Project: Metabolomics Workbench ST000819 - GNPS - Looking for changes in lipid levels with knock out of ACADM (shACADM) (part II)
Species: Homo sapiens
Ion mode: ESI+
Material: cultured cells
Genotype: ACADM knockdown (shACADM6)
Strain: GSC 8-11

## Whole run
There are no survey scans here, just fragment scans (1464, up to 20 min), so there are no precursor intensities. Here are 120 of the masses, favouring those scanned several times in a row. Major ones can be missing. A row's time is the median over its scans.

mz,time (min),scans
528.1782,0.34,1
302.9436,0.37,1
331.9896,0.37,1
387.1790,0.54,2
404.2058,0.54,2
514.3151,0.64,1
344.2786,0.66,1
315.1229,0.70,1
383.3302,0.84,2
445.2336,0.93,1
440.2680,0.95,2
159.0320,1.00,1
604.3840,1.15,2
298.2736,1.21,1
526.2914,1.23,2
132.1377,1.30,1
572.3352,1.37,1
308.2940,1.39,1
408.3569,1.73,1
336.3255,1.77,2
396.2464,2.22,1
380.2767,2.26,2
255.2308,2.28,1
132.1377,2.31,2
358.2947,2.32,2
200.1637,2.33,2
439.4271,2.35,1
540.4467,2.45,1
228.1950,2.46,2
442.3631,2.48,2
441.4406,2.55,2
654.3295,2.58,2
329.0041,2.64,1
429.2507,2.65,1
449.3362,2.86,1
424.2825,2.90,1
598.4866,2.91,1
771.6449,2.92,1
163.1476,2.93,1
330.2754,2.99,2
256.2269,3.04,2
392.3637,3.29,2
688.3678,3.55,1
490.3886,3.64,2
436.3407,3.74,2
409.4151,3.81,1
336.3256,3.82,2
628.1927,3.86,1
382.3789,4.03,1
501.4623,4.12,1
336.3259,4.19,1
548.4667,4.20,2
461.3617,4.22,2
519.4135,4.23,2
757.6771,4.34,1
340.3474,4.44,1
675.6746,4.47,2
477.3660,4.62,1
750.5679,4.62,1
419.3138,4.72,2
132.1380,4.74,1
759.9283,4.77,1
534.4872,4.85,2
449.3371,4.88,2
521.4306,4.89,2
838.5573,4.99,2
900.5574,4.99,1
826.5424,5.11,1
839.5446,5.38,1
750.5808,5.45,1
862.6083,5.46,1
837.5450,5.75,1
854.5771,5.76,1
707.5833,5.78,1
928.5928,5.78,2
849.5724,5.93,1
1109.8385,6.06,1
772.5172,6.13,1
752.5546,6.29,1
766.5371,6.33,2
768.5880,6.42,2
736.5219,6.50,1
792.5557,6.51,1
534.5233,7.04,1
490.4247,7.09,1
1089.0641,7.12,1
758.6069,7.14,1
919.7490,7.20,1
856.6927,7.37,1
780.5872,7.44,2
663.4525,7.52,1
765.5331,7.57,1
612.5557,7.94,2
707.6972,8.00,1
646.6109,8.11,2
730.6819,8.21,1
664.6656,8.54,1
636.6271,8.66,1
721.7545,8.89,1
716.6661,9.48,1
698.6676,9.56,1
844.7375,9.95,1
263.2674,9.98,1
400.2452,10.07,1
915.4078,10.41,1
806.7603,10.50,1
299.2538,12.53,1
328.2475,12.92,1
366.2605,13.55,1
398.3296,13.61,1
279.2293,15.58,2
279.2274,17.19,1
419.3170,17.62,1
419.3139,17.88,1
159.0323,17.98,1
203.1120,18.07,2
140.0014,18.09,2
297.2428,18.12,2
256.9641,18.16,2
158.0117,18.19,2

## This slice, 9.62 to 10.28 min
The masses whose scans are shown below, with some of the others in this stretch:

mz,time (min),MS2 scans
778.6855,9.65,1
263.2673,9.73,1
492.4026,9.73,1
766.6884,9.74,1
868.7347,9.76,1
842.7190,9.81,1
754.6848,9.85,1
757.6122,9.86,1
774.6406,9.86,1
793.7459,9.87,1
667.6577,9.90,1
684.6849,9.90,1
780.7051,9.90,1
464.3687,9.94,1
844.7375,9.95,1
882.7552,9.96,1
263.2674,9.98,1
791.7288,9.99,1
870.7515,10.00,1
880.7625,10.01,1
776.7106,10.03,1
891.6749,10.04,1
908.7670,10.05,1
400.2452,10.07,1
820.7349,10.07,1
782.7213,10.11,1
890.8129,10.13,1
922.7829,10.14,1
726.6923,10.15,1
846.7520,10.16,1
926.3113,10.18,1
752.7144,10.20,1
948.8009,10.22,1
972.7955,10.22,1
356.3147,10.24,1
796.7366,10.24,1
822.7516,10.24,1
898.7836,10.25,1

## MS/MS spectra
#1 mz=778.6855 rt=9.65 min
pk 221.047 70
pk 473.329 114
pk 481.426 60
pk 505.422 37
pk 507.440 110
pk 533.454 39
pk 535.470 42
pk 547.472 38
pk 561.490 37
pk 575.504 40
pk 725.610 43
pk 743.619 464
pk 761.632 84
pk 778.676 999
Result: [M+NH4]+ of TG 45:2, C48H88O6 (rule-based lipid annotation). Only the total of carbons and double bonds is known.
Peaks: 481.426 C30H57O4+; 505.422 C32H57O4+; 507.440 C32H59O4+; 533.454 C34H61O4+; 535.470 C34H63O4+; 547.472 C35H63O4+; 561.490 C36H65O4+; 575.504 C37H67O4+

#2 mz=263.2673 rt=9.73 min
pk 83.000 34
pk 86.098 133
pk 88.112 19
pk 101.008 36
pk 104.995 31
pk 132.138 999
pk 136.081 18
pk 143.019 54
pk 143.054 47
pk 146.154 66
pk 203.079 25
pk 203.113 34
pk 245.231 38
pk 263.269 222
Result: Tentative composition C14H35N2O2+. Confidence 0.74.
Peaks: 132.138 C7H18NO+ loss of C7H17NO; 146.154 C8H20NO+ loss of C6H15NO; 263.269 precursor

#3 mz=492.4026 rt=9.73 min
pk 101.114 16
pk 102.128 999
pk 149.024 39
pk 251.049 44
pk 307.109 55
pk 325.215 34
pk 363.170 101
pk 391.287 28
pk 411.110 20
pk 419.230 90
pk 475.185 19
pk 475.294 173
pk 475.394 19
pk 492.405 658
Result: Tentative composition C30H54NO4+. This spectrum alone may not be enough to confirm it. Confidence 0.61.

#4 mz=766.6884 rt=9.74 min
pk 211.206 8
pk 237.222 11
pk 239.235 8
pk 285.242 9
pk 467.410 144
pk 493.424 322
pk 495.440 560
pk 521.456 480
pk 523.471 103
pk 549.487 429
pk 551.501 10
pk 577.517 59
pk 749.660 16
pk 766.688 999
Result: Lipid: TG 44:1 (C47H88O6, [M+NH4]+). Only the total of carbons and double bonds is known.
Peaks: 467.410 C29H55O4+; 493.424 C31H57O4+; 495.440 C31H59O4+; 521.456 C33H61O4+; 523.471 C33H63O4+; 549.487 C35H65O4+; 577.517 C37H69O4+ loss of C10H23NO2; 766.688 precursor

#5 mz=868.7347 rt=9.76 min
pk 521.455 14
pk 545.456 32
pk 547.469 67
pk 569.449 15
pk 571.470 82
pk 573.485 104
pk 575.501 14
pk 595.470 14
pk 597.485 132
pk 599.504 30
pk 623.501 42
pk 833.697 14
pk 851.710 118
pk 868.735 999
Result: Level 3: TG 52:6 | C55H94O6 | [M+NH4]+. Only the total of carbons and double bonds is known.
Peaks: 521.455 C33H61O4+; 545.456 C35H61O4+; 547.469 C35H63O4+; 571.470 C37H63O4+; 573.485 C37H65O4+; 575.501 C37H67O4+; 595.470 C39H63O4+; 597.485 C39H65O4+; 599.504 C39H67O4+; 623.501 C41H67O4+; 833.697 C55H93O5+ loss of H2O + NH3; 851.710 C55H95O6+ loss of NH3; 868.735 precursor

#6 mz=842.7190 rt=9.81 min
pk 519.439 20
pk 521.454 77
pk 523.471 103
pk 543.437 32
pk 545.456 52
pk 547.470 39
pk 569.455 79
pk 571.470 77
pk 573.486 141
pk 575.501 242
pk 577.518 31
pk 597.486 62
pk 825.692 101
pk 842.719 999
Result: Level 3: TG 50:5 | C53H92O6 | [M+NH4]+.
Peaks: 519.439 C33H59O4+; 521.454 C33H61O4+; 523.471 C33H63O4+; 543.437 C35H59O4+; 545.456 C35H61O4+; 547.470 C35H63O4+; 569.455 C37H61O4+; 571.470 C37H63O4+; 573.486 C37H65O4+; 575.501 C37H67O4+; 577.518 C37H69O4+; 597.486 C39H65O4+; 825.692 C53H93O6+ loss of NH3; 842.719 precursor

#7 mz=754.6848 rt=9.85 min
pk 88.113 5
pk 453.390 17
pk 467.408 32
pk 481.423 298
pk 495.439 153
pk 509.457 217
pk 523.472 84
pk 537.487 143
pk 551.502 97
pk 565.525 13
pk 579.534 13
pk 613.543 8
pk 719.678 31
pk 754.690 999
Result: Tentative composition C46H92NO6+.
Peaks: 453.390 C28H53O4+; 467.408 C29H55O4+; 481.423 C30H57O4+; 495.439 C31H59O4+; 509.457 C32H61O4+; 523.472 C33H63O4+; 537.487 C34H65O4+; 551.502 C35H67O4+; 579.534 C37H71O4+ loss of C9H21NO2; 754.690 precursor

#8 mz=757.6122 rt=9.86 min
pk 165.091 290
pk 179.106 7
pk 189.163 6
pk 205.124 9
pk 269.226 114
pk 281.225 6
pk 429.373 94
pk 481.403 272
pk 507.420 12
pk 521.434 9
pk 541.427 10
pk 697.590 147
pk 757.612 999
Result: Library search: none. Ranked ion formulas (unconfirmed): C51H81O4+ 0.27. Losses from the precursor: C2H4O2 to 697.590.

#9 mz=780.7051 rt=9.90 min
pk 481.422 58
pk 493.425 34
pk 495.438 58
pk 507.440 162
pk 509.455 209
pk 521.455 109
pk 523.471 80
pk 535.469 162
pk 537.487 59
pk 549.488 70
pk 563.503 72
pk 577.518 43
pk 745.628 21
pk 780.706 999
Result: [M+NH4]+ of TG 45:1, C48H90O6 (rule-based lipid annotation).
Peaks: 481.422 C30H57O4+; 493.425 C31H57O4+; 495.438 C31H59O4+; 507.440 C32H59O4+; 509.455 C32H61O4+; 521.455 C33H61O4+; 523.471 C33H63O4+; 535.469 C34H63O4+; 537.487 C34H65O4+; 549.488 C35H65O4+; 563.503 C36H67O4+; 577.518 C37H69O4+; 780.706 precursor

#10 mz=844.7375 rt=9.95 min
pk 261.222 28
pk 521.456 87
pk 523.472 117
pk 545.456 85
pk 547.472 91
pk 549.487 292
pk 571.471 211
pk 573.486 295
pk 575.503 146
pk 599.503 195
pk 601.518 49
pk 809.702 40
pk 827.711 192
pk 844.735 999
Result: [M+NH4]+ of TG 50:4, C53H94O6 (rule-based lipid annotation).
Peaks: 261.222 C18H29O+; 521.456 C33H61O4+; 523.472 C33H63O4+; 545.456 C35H61O4+; 547.472 C35H63O4+; 549.487 C35H65O4+; 571.471 C37H63O4+; 573.486 C37H65O4+; 575.503 C37H67O4+; 599.503 C39H67O4+; 601.518 C39H69O4+; 809.702 C53H93O5+ loss of H2O + NH3; 827.711 C53H95O6+ loss of NH3; 844.735 precursor

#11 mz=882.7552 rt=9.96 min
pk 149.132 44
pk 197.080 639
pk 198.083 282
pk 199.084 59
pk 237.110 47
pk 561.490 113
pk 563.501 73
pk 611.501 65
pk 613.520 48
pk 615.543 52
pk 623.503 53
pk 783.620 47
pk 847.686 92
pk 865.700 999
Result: Ion formula C56H100NO6+; adduct and structure open.

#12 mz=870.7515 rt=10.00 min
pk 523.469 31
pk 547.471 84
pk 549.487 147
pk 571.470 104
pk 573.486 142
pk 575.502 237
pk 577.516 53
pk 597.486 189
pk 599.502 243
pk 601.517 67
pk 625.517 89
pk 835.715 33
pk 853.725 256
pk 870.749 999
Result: [M+NH4]+ of TG 52:5, C55H96O6 (rule-based lipid annotation). Sum composition; the individual chains are not resolved.
Peaks: 523.469 C33H63O4+; 547.471 C35H63O4+; 549.487 C35H65O4+; 571.470 C37H63O4+; 573.486 C37H65O4+; 575.502 C37H67O4+; 577.516 C37H69O4+; 597.486 C39H65O4+; 599.502 C39H67O4+; 601.517 C39H69O4+; 625.517 C41H69O4+; 835.715 C55H95O5+ loss of H2O + NH3; 853.725 C55H97O6+ loss of NH3; 870.749 precursor

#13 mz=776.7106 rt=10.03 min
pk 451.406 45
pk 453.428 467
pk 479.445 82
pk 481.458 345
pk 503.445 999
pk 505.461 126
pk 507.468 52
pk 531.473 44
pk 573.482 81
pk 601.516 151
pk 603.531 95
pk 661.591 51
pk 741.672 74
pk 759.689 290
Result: Tentative composition C49H94NO5+.
Peaks: 453.428 C29H57O3+; 479.445 C31H59O3+; 481.458 C31H61O3+; 503.445 C33H59O3+; 505.461 C33H61O3+; 531.473 C35H63O3+; 603.531 C39H71O4+ loss of C10H23NO; 741.672 C49H89O4+ loss of H2O + NH3; 759.689 C49H91O5+ loss of NH3

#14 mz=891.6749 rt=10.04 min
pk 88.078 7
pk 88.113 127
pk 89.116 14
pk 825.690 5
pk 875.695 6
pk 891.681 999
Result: Comes out with scan 12, and the two masses fit one molecule, C55H96O6, as [M+NH4]+ there and [M+K]+ here. So this ion is probably C55H96KO6+.

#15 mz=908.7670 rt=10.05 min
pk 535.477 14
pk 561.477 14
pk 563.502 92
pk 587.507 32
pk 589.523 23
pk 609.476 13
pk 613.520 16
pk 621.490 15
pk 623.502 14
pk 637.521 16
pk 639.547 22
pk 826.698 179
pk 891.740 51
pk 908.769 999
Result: Ion formula C58H102NO6+; adduct and structure open.

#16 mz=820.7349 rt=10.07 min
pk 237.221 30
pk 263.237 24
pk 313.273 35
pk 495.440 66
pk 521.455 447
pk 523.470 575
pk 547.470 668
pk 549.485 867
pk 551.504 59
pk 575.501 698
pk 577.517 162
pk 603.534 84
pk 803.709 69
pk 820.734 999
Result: Level 3: TG 48:2 | C51H94O6 | [M+NH4]+.
Peaks: 313.273 C19H37O3+; 495.440 C31H59O4+; 521.455 C33H61O4+; 523.470 C33H63O4+; 547.470 C35H63O4+; 549.485 C35H65O4+; 551.504 C35H67O4+; 575.501 C37H67O4+; 577.517 C37H69O4+; 603.534 C39H71O4+; 803.709 C51H95O6+ loss of NH3; 820.734 precursor

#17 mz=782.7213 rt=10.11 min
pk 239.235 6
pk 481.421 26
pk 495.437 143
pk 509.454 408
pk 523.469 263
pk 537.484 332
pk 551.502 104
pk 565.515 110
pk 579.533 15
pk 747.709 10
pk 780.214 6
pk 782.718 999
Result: Level 3: TG 45:0 | C48H92O6 | [M+NH4]+.
Peaks: 495.437 C31H59O4+; 509.454 C32H61O4+; 523.469 C33H63O4+; 537.484 C34H65O4+; 551.502 C35H67O4+; 565.515 C36H69O4+; 782.718 precursor

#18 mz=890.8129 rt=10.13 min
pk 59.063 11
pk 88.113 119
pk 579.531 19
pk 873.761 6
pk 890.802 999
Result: Tentative composition C56H108NO6+. This scan alone may not settle the call.

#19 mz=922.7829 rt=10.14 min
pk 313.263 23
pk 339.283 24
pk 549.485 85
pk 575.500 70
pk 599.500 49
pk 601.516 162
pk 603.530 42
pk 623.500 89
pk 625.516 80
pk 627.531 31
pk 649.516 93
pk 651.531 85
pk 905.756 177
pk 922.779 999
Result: Level 3: TG 56:7 | C59H100O6 | [M+NH4]+. Sum composition; the individual chains are not resolved.
Peaks: 549.485 C35H65O4+; 575.500 C37H67O4+; 599.500 C39H67O4+; 601.516 C39H69O4+; 603.530 C39H71O4+; 623.500 C41H67O4+; 625.516 C41H69O4+; 627.531 C41H71O4+; 649.516 C43H69O4+; 651.531 C43H71O4+; 905.756 C59H101O6+ loss of NH3; 922.779 precursor

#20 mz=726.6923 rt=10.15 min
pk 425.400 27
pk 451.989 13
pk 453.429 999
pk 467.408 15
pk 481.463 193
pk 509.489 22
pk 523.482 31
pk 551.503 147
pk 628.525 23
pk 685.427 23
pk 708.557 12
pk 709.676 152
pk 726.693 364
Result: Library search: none. Ranked ion formulas (unconfirmed): C45H92NO5+ 0.37; C52H88N+ 0.30.

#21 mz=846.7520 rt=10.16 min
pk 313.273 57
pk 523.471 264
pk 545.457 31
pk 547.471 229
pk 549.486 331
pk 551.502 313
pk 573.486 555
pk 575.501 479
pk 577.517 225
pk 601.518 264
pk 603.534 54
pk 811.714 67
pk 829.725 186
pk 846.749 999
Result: Lipid: TG 50:3 (C53H96O6, [M+NH4]+). Sum composition; the individual chains are not resolved.
Peaks: 313.273 C19H37O3+; 523.471 C33H63O4+; 545.457 C35H61O4+; 547.471 C35H63O4+; 549.486 C35H65O4+; 551.502 C35H67O4+; 573.486 C37H65O4+; 575.501 C37H67O4+; 577.517 C37H69O4+; 601.518 C39H69O4+; 603.534 C39H71O4+; 811.714 C53H95O5+ loss of H2O + NH3; 829.725 C53H97O6+ loss of NH3; 846.749 precursor

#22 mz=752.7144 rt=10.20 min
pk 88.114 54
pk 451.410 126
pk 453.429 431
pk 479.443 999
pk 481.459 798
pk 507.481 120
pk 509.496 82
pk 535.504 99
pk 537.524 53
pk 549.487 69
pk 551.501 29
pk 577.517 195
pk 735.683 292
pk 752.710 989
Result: Tentative composition C47H94NO5+.
Peaks: 453.429 C29H57O3+; 479.443 C31H59O3+; 481.459 C31H61O3+; 535.504 C35H67O3+; 537.524 C35H69O3+; 735.683 C47H91O5+ loss of NH3; 752.710 precursor

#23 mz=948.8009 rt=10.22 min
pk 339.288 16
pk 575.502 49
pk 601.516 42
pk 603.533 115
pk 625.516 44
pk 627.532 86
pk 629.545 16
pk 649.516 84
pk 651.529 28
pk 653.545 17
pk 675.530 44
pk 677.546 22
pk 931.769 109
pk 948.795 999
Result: [M+NH4]+ of TG 58:8, C61H102O6 (rule-based lipid annotation). Sum composition; the individual chains are not resolved.
Peaks: 339.288 C21H39O3+; 575.502 C37H67O4+; 601.516 C39H69O4+; 603.533 C39H71O4+; 625.516 C41H69O4+; 627.532 C41H71O4+; 629.545 C41H73O4+; 649.516 C43H69O4+; 653.545 C43H73O4+; 675.530 C45H71O4+; 677.546 C45H73O4+; 931.769 C61H103O6+ loss of NH3; 948.795 precursor

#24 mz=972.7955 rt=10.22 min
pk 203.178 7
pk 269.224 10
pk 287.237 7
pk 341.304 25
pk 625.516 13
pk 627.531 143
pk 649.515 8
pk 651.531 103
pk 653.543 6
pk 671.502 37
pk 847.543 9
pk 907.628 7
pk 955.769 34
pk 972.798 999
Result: [M+NH4]+ of TG 60:10, C63H102O6 (rule-based lipid annotation).
Peaks: 203.178 C15H23+; 287.237 C20H31O+; 341.304 C21H41O3+; 625.516 C41H69O4+; 627.531 C41H71O4+; 649.515 C43H69O4+; 651.531 C43H71O4+; 671.502 C45H67O4+; 955.769 C63H103O6+ loss of NH3; 972.798 precursor

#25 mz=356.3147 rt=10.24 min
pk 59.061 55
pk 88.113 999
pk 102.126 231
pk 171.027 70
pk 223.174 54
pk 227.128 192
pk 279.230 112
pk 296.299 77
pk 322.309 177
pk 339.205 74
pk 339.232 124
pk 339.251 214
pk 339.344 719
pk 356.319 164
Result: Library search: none. No confident formula. Low-mass fragments fit 88.113 C5H14N+, 59.061 C2H7N2+.

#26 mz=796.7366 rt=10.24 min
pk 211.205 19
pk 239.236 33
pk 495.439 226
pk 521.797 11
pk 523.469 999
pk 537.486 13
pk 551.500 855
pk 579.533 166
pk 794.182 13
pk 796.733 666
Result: [M+NH4]+ of TG 46:0, C49H94O6 (rule-based lipid annotation). Only the total of carbons and double bonds is known.
Peaks: 495.439 C31H59O4+; 523.469 C33H63O4+; 551.500 C35H67O4+; 579.533 C37H71O4+; 796.733 precursor

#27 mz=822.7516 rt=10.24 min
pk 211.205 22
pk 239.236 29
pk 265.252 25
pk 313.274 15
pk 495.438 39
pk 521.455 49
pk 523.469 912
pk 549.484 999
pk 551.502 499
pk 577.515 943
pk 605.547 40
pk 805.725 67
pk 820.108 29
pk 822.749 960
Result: [M+NH4]+ of TG 48:1, C51H96O6 (rule-based lipid annotation). Sum composition; the individual chains are not resolved.
Peaks: 521.455 C33H61O4+; 523.469 C33H63O4+; 549.484 C35H65O4+; 551.502 C35H67O4+; 577.515 C37H69O4+; 805.725 C51H97O6+ loss of NH3; 822.749 precursor

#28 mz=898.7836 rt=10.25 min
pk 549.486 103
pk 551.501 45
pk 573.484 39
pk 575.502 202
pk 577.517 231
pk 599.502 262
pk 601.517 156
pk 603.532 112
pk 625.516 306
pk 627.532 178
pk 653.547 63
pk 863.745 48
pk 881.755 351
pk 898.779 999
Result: [M+NH4]+ of TG 54:5, C57H100O6 (rule-based lipid annotation). Only the total of carbons and double bonds is known.
Peaks: 549.486 C35H65O4+; 551.501 C35H67O4+; 573.484 C37H65O4+; 575.502 C37H67O4+; 577.517 C37H69O4+; 599.502 C39H67O4+; 601.517 C39H69O4+; 603.532 C39H71O4+; 625.516 C41H69O4+; 627.532 C41H71O4+; 653.547 C43H73O4+; 863.745 C57H99O5+ loss of H2O + NH3; 881.755 C57H101O6+ loss of NH3; 898.779 precursor

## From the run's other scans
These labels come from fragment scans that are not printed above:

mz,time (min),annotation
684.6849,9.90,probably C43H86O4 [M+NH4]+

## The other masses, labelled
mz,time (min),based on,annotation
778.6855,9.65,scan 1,"TG 45:2, C48H88O6 [M+NH4]+"
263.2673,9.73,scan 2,tentatively C14H35N2O2+
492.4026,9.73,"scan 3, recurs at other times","tentatively C30H54NO4+ (perhaps background, or a peak's tail)"
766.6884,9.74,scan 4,"TG 44:1, C47H88O6 [M+NH4]+"
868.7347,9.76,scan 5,"TG 52:6, C55H94O6 [M+NH4]+"
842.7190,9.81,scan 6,"TG 50:5, C53H92O6 [M+NH4]+"
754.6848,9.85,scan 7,tentatively C46H92NO6+
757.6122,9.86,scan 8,unlabelled
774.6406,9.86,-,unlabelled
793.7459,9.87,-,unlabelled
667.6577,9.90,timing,probably [M+H]+ of the molecule that gives 684.6849 (C43H86O4)
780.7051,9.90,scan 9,"TG 45:1, C48H90O6 [M+NH4]+"
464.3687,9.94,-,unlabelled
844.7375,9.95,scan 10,"TG 50:4, C53H94O6 [M+NH4]+"
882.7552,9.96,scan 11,probably C56H100NO6+
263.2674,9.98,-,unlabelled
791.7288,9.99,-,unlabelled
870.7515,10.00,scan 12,"TG 52:5, C55H96O6 [M+NH4]+"
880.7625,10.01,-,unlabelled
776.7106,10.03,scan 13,tentatively C49H94NO5+
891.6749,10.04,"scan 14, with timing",probably [M+K]+ of the molecule that gives 870.7515 (TG 52:5)
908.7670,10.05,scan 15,probably C58H102NO6+
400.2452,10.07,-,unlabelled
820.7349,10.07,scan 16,"TG 48:2, C51H94O6 [M+NH4]+"
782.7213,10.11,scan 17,"TG 45:0, C48H92O6 [M+NH4]+"
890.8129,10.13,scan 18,tentatively C56H108NO6+
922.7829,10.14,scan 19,"TG 56:7, C59H100O6 [M+NH4]+"
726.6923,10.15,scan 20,unlabelled
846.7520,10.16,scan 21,"TG 50:3, C53H96O6 [M+NH4]+"
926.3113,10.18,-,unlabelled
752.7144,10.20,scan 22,tentatively C47H94NO5+
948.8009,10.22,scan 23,"TG 58:8, C61H102O6 [M+NH4]+"
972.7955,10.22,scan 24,"TG 60:10, C63H102O6 [M+NH4]+"
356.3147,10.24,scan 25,unlabelled
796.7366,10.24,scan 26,"TG 46:0, C49H94O6 [M+NH4]+"
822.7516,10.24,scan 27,"TG 48:1, C51H96O6 [M+NH4]+"
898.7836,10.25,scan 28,"TG 54:5, C57H100O6 [M+NH4]+"

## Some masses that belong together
- At 9.90 min, 2 masses probably come from one molecule, C43H86O4: 684.6849 [M+NH4]+ and 667.6577 [M+H]+.
- At 10.00 min, 2 masses probably come from one molecule, TG 52:5 (C55H96O6): 870.7515 [M+NH4]+ and 891.6749 [M+K]+.